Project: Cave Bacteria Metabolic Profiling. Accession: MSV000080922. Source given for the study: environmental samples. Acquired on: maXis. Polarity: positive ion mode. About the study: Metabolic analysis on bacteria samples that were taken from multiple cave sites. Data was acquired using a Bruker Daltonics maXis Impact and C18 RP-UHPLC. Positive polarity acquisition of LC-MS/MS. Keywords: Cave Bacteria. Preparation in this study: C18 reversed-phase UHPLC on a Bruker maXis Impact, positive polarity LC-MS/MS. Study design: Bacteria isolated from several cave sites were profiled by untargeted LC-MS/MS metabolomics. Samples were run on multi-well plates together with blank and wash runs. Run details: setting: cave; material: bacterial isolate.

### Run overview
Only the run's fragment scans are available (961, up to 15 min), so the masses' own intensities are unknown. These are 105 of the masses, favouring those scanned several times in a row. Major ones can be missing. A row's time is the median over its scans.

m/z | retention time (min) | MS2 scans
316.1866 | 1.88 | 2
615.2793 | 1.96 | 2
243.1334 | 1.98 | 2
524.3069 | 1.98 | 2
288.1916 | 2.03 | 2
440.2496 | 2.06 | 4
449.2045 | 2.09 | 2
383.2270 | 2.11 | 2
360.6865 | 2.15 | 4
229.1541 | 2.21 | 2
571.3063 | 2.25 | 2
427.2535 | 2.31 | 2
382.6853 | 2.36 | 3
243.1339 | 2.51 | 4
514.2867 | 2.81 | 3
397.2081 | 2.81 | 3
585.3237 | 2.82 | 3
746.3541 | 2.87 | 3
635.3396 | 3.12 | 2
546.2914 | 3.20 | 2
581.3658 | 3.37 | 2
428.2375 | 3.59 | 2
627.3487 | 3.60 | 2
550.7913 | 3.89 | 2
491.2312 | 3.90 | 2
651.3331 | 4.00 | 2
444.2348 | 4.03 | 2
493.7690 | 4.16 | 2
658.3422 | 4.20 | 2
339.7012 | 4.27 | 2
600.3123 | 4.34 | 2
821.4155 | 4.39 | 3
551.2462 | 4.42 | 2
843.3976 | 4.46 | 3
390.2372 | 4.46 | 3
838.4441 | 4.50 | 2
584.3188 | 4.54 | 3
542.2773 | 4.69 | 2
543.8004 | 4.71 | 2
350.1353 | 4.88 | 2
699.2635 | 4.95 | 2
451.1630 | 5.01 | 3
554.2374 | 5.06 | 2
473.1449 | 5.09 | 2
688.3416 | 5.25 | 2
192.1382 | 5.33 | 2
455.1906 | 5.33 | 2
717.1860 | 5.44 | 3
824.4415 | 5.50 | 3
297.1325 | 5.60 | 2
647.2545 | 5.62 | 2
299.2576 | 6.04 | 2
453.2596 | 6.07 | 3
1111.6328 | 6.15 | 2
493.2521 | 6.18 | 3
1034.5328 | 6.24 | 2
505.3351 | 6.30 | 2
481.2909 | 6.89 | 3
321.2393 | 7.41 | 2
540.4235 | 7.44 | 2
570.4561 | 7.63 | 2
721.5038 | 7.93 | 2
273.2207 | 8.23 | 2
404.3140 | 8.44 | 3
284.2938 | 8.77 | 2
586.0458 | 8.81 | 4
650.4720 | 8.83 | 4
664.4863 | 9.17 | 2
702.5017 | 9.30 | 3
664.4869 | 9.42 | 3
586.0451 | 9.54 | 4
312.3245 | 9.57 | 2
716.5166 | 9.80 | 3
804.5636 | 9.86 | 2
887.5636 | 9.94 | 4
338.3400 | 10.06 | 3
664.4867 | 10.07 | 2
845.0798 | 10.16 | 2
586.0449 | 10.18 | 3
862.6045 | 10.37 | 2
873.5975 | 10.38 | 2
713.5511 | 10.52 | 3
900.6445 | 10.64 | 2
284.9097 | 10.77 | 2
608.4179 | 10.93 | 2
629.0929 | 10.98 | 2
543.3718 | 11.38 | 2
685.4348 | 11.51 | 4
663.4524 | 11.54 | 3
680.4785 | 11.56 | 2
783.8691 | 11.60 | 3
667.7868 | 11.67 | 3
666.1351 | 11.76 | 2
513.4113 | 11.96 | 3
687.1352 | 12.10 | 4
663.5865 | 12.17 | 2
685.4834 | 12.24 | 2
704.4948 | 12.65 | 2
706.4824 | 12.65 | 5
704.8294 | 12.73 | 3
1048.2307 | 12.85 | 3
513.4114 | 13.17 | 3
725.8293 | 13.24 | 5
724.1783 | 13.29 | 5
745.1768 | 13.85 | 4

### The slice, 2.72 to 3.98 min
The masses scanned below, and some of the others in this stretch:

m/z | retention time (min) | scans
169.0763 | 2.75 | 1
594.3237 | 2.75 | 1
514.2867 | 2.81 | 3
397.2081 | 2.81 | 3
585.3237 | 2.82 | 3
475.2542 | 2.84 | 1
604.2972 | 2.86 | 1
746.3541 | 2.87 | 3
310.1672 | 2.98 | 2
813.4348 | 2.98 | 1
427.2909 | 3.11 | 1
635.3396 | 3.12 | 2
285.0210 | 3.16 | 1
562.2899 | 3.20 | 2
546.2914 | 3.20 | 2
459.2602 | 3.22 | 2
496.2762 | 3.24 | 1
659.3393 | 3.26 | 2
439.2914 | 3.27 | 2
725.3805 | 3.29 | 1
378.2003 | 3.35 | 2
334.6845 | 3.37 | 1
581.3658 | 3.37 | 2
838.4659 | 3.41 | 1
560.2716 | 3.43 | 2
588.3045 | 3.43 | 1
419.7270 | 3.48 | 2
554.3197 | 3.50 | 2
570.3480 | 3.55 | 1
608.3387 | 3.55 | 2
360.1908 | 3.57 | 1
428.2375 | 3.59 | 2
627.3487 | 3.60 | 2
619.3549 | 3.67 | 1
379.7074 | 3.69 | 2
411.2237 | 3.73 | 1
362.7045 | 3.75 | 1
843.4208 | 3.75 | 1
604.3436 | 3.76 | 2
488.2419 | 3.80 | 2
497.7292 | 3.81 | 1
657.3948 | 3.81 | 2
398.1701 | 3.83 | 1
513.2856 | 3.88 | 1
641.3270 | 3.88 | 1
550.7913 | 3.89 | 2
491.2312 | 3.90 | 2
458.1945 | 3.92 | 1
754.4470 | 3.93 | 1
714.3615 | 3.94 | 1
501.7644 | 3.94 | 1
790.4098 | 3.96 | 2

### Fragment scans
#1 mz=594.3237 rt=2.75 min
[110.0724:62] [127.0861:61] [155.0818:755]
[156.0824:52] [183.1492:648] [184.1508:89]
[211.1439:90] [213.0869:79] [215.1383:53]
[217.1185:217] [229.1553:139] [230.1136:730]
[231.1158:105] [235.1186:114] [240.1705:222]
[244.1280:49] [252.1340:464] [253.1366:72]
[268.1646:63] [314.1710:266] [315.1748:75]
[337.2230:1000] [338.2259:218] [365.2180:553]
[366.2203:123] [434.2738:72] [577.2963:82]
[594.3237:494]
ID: Likely formula C27H43N7O8 ([M+H]+, ion C27H44N7O8+).
Ranked candidates for C27H43N7O8 [M+H]+:
43% CCC(C)C(NC(=O)C1CCCN1C(=O)CNC(=O)C1CCCN1)C(=O)N1CCCC1C(=O)NC(CC(N)=O)C(=O)O
57% something else
Peaks:
110.0724 C5H8N3+
127.0861 C6H11N2O+
155.0818 C7H11N2O2+
183.1492 C10H19N2O+
211.1439 C11H19N2O2+
215.1383 C10H19N2O3+
229.1553 C11H21N2O3+
240.1705 C12H22N3O2+
252.1340 C12H18N3O3+
577.2963 C27H41N6O8+ (NH3 lost)
594.3237 precursor

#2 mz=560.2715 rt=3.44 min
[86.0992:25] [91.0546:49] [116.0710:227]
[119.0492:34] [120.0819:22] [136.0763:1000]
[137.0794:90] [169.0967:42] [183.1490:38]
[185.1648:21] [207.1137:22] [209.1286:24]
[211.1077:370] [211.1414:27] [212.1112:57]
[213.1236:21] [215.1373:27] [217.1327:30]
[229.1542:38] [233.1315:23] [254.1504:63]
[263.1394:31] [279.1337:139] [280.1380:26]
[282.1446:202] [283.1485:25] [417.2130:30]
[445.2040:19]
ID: Ion formula C27H38N5O8+; adduct and structure open.
Peaks:
91.0546 C7H7+
116.0710 C5H10NO2+
136.0763 C8H10NO+
169.0967 C8H13N2O2+
211.1077 C10H15N2O3+
254.1504 C12H20N3O3+
279.1337 C14H19N2O4+
282.1446 C13H20N3O4+

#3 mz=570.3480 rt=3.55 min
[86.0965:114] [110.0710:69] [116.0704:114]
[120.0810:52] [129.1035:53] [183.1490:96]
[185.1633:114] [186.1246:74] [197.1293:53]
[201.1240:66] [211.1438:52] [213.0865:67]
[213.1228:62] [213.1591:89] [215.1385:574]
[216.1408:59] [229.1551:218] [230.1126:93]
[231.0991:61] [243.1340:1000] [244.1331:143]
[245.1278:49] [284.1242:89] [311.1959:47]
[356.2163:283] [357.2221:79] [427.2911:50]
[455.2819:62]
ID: Likely formula C27H47N5O8 ([M+H]+, ion C27H48N5O8+).
Peaks:
86.0965 C5H12N+
110.0710 C5H8N3+
116.0704 C5H10NO2+
120.0810 C8H10N+
129.1035 C6H13N2O+
183.1490 C10H19N2O+
186.1246 C8H16N3O2+
197.1293 C10H17N2O2+
201.1240 C9H17N2O3+
211.1438 C11H19N2O2+
213.0865 C9H13N2O4+
213.1228 C10H17N2O3+
213.1591 C11H21N2O2+
215.1385 C10H19N2O3+
229.1551 C11H21N2O3+
230.1126 C9H16N3O4+
243.1340 C11H19N2O4+
244.1331 C15H18NO2+
245.1278 C14H17N2O2+
284.1242 C12H18N3O5+
455.2819 C22H39N4O6+

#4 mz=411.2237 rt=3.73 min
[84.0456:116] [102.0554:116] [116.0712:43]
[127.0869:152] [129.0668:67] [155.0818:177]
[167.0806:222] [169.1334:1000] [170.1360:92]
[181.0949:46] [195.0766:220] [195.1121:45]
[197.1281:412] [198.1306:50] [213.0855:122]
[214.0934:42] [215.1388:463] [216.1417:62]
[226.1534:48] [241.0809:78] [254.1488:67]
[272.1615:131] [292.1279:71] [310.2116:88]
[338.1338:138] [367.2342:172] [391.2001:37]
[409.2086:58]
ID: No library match. Formula: undetermined. Mass differences fit CO2 to 367.2342. Fragments with one fitting formula: 102.0554 C4H8NO2+, 84.0456 C4H6NO+.

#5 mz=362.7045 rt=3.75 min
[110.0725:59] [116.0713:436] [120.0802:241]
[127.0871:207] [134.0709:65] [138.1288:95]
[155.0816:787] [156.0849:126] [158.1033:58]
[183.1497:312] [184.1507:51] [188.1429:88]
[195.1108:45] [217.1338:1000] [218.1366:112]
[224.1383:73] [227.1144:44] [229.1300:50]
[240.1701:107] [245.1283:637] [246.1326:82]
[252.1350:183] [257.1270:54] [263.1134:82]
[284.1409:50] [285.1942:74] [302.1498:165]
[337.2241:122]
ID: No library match. Formula: undetermined. Fragments with one fitting formula: 138.1288 C9H16N+, 116.0713 C5H10NO2+.

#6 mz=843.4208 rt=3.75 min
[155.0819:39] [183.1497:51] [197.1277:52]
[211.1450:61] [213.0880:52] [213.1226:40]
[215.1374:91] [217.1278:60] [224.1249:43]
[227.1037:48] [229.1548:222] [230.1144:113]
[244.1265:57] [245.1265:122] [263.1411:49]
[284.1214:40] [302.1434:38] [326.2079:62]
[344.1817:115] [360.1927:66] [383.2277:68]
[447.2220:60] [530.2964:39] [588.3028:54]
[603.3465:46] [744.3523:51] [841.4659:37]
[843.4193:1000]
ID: Likely formula C38H60N8O12 ([M+Na]+, ion C38H60N8NaO12+). Another ion of the same compound would help confirm this.
Peaks:
183.1497 C10H19N2O+
843.4193 precursor

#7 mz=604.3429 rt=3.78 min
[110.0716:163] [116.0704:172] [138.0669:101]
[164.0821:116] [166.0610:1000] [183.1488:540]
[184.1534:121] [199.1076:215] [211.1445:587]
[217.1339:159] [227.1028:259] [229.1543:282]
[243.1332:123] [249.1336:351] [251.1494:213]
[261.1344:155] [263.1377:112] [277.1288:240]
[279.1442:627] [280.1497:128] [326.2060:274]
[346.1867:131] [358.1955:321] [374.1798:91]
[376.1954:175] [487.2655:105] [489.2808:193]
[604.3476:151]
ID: Likely formula C29H45N7O7 ([M+H]+, ion C29H46N7O7+). Class: Polypeptides.
Peaks:
110.0716 C5H8N3+
116.0704 C5H10NO2+
138.0669 C6H8N3O+
164.0821 C8H10N3O+
166.0610 C7H8N3O2+
183.1488 C10H19N2O+
199.1076 C9H15N2O3+
211.1445 C11H19N2O2+
217.1339 C13H17N2O+
229.1543 C11H21N2O3+
604.3476 precursor

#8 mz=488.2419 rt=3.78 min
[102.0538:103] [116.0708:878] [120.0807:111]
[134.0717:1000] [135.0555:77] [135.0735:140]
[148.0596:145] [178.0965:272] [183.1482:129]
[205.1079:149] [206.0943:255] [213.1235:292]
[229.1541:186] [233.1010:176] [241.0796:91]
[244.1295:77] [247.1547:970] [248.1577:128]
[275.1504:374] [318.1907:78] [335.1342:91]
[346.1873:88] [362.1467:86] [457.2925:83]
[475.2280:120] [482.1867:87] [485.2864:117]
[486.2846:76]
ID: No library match. Formula: undetermined. Fragments with one fitting formula: 116.0708 C5H10NO2+, 102.0538 C4H8NO2+.

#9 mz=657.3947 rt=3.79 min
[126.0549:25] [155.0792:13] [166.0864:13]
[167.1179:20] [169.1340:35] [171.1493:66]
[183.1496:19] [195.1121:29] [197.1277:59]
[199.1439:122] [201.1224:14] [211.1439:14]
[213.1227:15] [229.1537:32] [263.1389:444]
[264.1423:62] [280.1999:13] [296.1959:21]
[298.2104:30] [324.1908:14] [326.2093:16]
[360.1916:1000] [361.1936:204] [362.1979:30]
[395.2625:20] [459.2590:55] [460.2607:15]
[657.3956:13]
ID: [M+H]+ of C34H52N6O7; probably CC(C)C(N)C(=O)NC(C(=O)NC(C(=O)N1CCCC1C(=O)N1CCCC1C(=O)NC(Cc1ccccc1)C(=O)O)C(C)C)C(C)C or a near isomer. Class: Polypeptides.
Peaks:
171.1493 C9H19N2O+
197.1277 C10H17N2O2+
199.1439 C10H19N2O2+
263.1389 C14H19N2O3+
657.3956 precursor

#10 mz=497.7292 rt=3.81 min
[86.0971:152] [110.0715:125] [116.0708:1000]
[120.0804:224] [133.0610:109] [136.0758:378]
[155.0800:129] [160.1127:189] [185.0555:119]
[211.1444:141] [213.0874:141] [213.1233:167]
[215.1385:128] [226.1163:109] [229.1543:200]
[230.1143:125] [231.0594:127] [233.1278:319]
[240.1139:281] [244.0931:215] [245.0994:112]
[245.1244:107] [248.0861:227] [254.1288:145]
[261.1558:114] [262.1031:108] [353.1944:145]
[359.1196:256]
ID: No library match. Formula: undetermined. Fragments with one fitting formula: 116.0708 C5H10NO2+, 86.0971 C5H12N+. Often a marker: 86.0971 (leucine or isoleucine immonium); isomers are possible.

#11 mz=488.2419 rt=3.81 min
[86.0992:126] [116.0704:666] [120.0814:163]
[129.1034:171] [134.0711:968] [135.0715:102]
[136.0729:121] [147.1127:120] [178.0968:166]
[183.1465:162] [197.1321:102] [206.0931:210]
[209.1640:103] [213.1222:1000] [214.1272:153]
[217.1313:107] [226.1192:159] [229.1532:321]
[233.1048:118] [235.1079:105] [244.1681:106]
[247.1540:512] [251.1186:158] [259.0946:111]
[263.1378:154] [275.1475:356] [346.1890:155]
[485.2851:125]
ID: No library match. Formula: undetermined. Fragments with one fitting formula: 116.0704 C5H10NO2+.

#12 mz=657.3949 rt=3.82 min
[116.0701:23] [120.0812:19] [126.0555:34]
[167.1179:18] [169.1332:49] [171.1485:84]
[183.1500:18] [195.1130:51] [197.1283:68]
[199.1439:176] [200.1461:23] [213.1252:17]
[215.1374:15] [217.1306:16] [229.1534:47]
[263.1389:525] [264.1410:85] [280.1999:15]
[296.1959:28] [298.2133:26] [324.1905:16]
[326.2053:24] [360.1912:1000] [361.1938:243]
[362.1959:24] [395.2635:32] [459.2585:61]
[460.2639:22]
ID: [M+H]+ of C34H52N6O7; probably CC(C)C(N)C(=O)NC(C(=O)NC(C(=O)N1CCCC1C(=O)N1CCCC1C(=O)NC(Cc1ccccc1)C(=O)O)C(C)C)C(C)C or a near isomer. Class: Polypeptides.
Peaks:
169.1332 C9H17N2O+
171.1485 C9H19N2O+
195.1130 C10H15N2O2+
197.1283 C10H17N2O2+
199.1439 C10H19N2O2+
229.1534 C11H21N2O3+
263.1389 C14H19N2O3+

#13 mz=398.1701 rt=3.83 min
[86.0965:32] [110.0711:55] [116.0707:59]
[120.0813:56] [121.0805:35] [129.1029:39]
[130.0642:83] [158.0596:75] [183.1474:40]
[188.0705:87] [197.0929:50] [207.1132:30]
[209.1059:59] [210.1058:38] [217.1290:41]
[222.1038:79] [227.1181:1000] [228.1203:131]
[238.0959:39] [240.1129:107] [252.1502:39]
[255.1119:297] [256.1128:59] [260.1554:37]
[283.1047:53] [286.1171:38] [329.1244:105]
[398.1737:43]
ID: Likely formula C21H23N3O5 ([M+H]+, ion C21H24N3O5+).
Peaks:
110.0711 C5H8N3+
116.0707 C5H10NO2+
120.0813 C8H10N+
130.0642 C9H8N+
158.0596 C10H8NO+
188.0705 C11H10NO2+
197.0929 C9H13N2O3+
209.1059 C14H13N2+
222.1038 C14H12N3+
227.1181 C14H15N2O+
240.1129 C14H14N3O+
255.1119 C15H15N2O2+
283.1047 C16H15N2O3+
398.1737 precursor

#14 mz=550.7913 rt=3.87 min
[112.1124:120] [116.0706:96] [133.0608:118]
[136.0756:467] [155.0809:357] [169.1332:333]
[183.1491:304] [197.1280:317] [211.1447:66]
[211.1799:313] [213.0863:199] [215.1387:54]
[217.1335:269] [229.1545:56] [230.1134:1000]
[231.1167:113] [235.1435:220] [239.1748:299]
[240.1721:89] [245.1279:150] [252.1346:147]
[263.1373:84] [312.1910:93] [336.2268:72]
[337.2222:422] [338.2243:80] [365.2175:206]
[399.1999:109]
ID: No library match. Formula: undetermined. Fragments with one fitting formula: 116.0706 C5H10NO2+, 112.1124 C7H14N+.

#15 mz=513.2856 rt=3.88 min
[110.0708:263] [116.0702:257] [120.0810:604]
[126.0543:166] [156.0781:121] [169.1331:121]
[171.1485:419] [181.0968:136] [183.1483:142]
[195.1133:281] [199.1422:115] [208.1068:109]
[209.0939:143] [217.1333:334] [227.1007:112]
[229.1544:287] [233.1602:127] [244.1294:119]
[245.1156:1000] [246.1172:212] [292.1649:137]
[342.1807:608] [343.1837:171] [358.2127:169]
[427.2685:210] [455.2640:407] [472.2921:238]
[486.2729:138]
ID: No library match. Formula: undetermined. Mass differences fit HCN to 486.2729. Fragments with one fitting formula: 116.0702 C5H10NO2+.

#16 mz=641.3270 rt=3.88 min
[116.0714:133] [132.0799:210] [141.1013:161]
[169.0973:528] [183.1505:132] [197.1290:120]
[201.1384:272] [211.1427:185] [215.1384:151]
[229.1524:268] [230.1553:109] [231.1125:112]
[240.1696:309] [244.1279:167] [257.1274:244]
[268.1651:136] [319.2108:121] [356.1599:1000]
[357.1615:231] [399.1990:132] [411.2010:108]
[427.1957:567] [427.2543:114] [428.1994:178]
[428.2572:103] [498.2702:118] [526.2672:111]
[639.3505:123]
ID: Likely formula C32H44N6O8 ([M+H]+, ion C32H45N6O8+). A better scan would help confirm this.
Peaks:
116.0714 C5H10NO2+
132.0799 C9H10N+
141.1013 C7H13N2O+
169.0973 C8H13N2O2+
183.1505 C10H19N2O+
197.1290 C10H17N2O2+
201.1384 C13H17N2+
215.1384 C10H19N2O3+
229.1524 C11H21N2O3+
231.1125 C13H15N2O2+
240.1696 C12H22N3O2+
268.1651 C13H22N3O3+
526.2672 C27H36N5O6+

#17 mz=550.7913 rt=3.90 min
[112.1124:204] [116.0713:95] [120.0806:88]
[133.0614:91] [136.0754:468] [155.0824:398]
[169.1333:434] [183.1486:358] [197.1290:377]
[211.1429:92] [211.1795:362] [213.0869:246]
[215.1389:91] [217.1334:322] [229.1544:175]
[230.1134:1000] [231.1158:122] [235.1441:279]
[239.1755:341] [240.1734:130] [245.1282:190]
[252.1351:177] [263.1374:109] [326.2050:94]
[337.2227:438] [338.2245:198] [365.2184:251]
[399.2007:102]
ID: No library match. Formula: undetermined. Fragments with one fitting formula: 116.0713 C5H10NO2+, 112.1124 C7H14N+.

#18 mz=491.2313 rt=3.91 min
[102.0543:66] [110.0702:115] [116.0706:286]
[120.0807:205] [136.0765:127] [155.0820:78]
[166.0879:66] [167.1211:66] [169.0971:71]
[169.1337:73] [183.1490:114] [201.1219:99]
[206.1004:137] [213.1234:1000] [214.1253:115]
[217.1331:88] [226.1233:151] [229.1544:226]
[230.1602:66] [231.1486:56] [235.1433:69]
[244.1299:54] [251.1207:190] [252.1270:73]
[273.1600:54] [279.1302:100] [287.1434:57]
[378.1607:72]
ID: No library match. Formula: undetermined. Fragments with one fitting formula: 116.0706 C5H10NO2+, 102.0543 C4H8NO2+.

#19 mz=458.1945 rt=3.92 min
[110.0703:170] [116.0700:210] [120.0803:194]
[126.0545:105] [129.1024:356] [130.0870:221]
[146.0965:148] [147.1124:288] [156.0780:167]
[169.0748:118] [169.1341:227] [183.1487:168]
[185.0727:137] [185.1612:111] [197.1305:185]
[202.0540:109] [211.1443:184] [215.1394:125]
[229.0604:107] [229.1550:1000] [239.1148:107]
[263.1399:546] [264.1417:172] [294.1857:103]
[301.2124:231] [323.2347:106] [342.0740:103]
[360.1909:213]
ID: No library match. Formula: undetermined. Fragments with one fitting formula: 116.0700 C5H10NO2+.

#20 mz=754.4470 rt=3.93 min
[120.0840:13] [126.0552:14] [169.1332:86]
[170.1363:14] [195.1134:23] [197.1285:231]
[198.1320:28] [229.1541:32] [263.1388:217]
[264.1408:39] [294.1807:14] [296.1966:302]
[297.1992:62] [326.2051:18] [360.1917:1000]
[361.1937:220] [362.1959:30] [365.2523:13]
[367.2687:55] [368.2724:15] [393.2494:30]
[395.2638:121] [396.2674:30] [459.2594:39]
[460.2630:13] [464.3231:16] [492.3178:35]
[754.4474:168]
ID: Likely formula C39H59N7O8 ([M+H]+, ion C39H60N7O8+). Class: Polypeptides.
Ranked candidates for C39H59N7O8 [M+H]+:
12% CC(C)C(N)C(=O)N1CCCC1C(=O)NC(C(=O)NC(C(=O)N1CCCC1C(=O)N1CCCC1C(=O)NC(Cc1ccccc1)C(=O)O)C(C)C)C(C)C (in silico)
88% something else
Peaks:
169.1332 C9H17N2O+
197.1285 C10H17N2O2+
263.1388 C14H19N2O3+
296.1966 C15H26N3O3+
754.4474 precursor

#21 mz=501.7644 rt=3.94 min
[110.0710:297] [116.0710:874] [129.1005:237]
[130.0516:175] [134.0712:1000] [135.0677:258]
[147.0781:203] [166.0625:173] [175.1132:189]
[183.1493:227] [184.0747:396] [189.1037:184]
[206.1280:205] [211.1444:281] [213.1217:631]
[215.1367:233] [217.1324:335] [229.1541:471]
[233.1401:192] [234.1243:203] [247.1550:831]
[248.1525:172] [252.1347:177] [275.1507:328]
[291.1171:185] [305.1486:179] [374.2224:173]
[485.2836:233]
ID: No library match. Formula: undetermined. Fragments with one fitting formula: 116.0710 C5H10NO2+.

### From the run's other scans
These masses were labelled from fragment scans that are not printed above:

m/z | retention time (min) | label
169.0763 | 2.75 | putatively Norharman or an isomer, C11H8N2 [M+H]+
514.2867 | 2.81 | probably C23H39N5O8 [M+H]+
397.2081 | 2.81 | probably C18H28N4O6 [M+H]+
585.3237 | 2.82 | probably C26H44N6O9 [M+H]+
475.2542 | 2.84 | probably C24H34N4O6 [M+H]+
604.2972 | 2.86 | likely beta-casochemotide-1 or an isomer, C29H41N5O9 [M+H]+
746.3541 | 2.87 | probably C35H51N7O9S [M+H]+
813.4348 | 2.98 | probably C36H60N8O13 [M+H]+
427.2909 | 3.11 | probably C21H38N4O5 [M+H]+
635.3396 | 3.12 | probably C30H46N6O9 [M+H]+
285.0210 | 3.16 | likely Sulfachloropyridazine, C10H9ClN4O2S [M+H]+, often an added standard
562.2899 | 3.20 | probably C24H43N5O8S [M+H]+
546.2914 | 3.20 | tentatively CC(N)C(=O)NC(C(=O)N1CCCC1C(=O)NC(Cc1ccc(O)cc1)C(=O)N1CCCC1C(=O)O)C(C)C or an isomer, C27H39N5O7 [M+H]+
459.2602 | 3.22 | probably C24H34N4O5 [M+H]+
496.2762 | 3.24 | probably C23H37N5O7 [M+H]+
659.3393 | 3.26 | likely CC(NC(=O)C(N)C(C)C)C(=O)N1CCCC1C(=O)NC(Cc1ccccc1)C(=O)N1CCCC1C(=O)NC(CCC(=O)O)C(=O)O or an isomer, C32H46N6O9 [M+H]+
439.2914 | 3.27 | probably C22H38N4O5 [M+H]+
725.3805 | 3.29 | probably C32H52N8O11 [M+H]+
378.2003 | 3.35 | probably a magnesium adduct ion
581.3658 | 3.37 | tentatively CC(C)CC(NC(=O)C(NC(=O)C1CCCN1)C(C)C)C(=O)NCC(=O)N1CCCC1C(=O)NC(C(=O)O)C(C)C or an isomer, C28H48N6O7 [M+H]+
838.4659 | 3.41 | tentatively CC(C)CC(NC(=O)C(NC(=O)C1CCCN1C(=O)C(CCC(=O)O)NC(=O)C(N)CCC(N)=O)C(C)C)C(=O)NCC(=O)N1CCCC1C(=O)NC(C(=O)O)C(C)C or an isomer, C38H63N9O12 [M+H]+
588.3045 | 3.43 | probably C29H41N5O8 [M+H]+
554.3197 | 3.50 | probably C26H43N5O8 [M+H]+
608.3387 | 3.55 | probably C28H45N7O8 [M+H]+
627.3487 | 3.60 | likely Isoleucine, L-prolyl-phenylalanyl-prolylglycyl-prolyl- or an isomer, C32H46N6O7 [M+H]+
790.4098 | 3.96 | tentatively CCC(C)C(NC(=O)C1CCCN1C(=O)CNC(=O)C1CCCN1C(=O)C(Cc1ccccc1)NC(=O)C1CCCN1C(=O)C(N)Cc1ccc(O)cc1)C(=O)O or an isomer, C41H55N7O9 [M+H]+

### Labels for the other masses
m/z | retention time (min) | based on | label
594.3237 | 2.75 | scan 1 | probably C27H43N7O8 [M+H]+
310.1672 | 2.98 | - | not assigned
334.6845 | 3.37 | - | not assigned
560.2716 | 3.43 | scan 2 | C27H38N5O8+
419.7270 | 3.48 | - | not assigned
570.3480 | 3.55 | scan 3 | probably C27H47N5O8 [M+H]+
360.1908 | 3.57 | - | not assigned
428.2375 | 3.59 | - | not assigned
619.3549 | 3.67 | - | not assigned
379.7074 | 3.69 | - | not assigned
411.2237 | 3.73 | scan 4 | not assigned
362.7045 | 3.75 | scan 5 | not assigned
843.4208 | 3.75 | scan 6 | probably C38H60N8O12 [M+Na]+
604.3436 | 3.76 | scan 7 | probably C29H45N7O7 [M+H]+
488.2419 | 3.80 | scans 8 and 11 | not assigned
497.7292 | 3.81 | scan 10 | not assigned
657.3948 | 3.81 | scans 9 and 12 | likely CC(C)C(N)C(=O)NC(C(=O)NC(C(=O)N1CCCC1C(=O)N1CCCC1C(=O)NC(Cc1ccccc1)C(=O)O)C(C)C)C(C)C or an isomer, C34H52N6O7 [M+H]+
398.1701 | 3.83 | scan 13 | probably C21H23N3O5 [M+H]+
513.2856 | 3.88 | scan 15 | not assigned
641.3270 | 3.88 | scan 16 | probably C32H44N6O8 [M+H]+
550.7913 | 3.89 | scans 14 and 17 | not assigned
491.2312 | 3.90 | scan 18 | not assigned
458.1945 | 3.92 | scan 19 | not assigned
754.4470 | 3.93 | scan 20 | probably C39H59N7O8 [M+H]+
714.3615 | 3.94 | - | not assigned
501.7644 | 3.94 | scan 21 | not assigned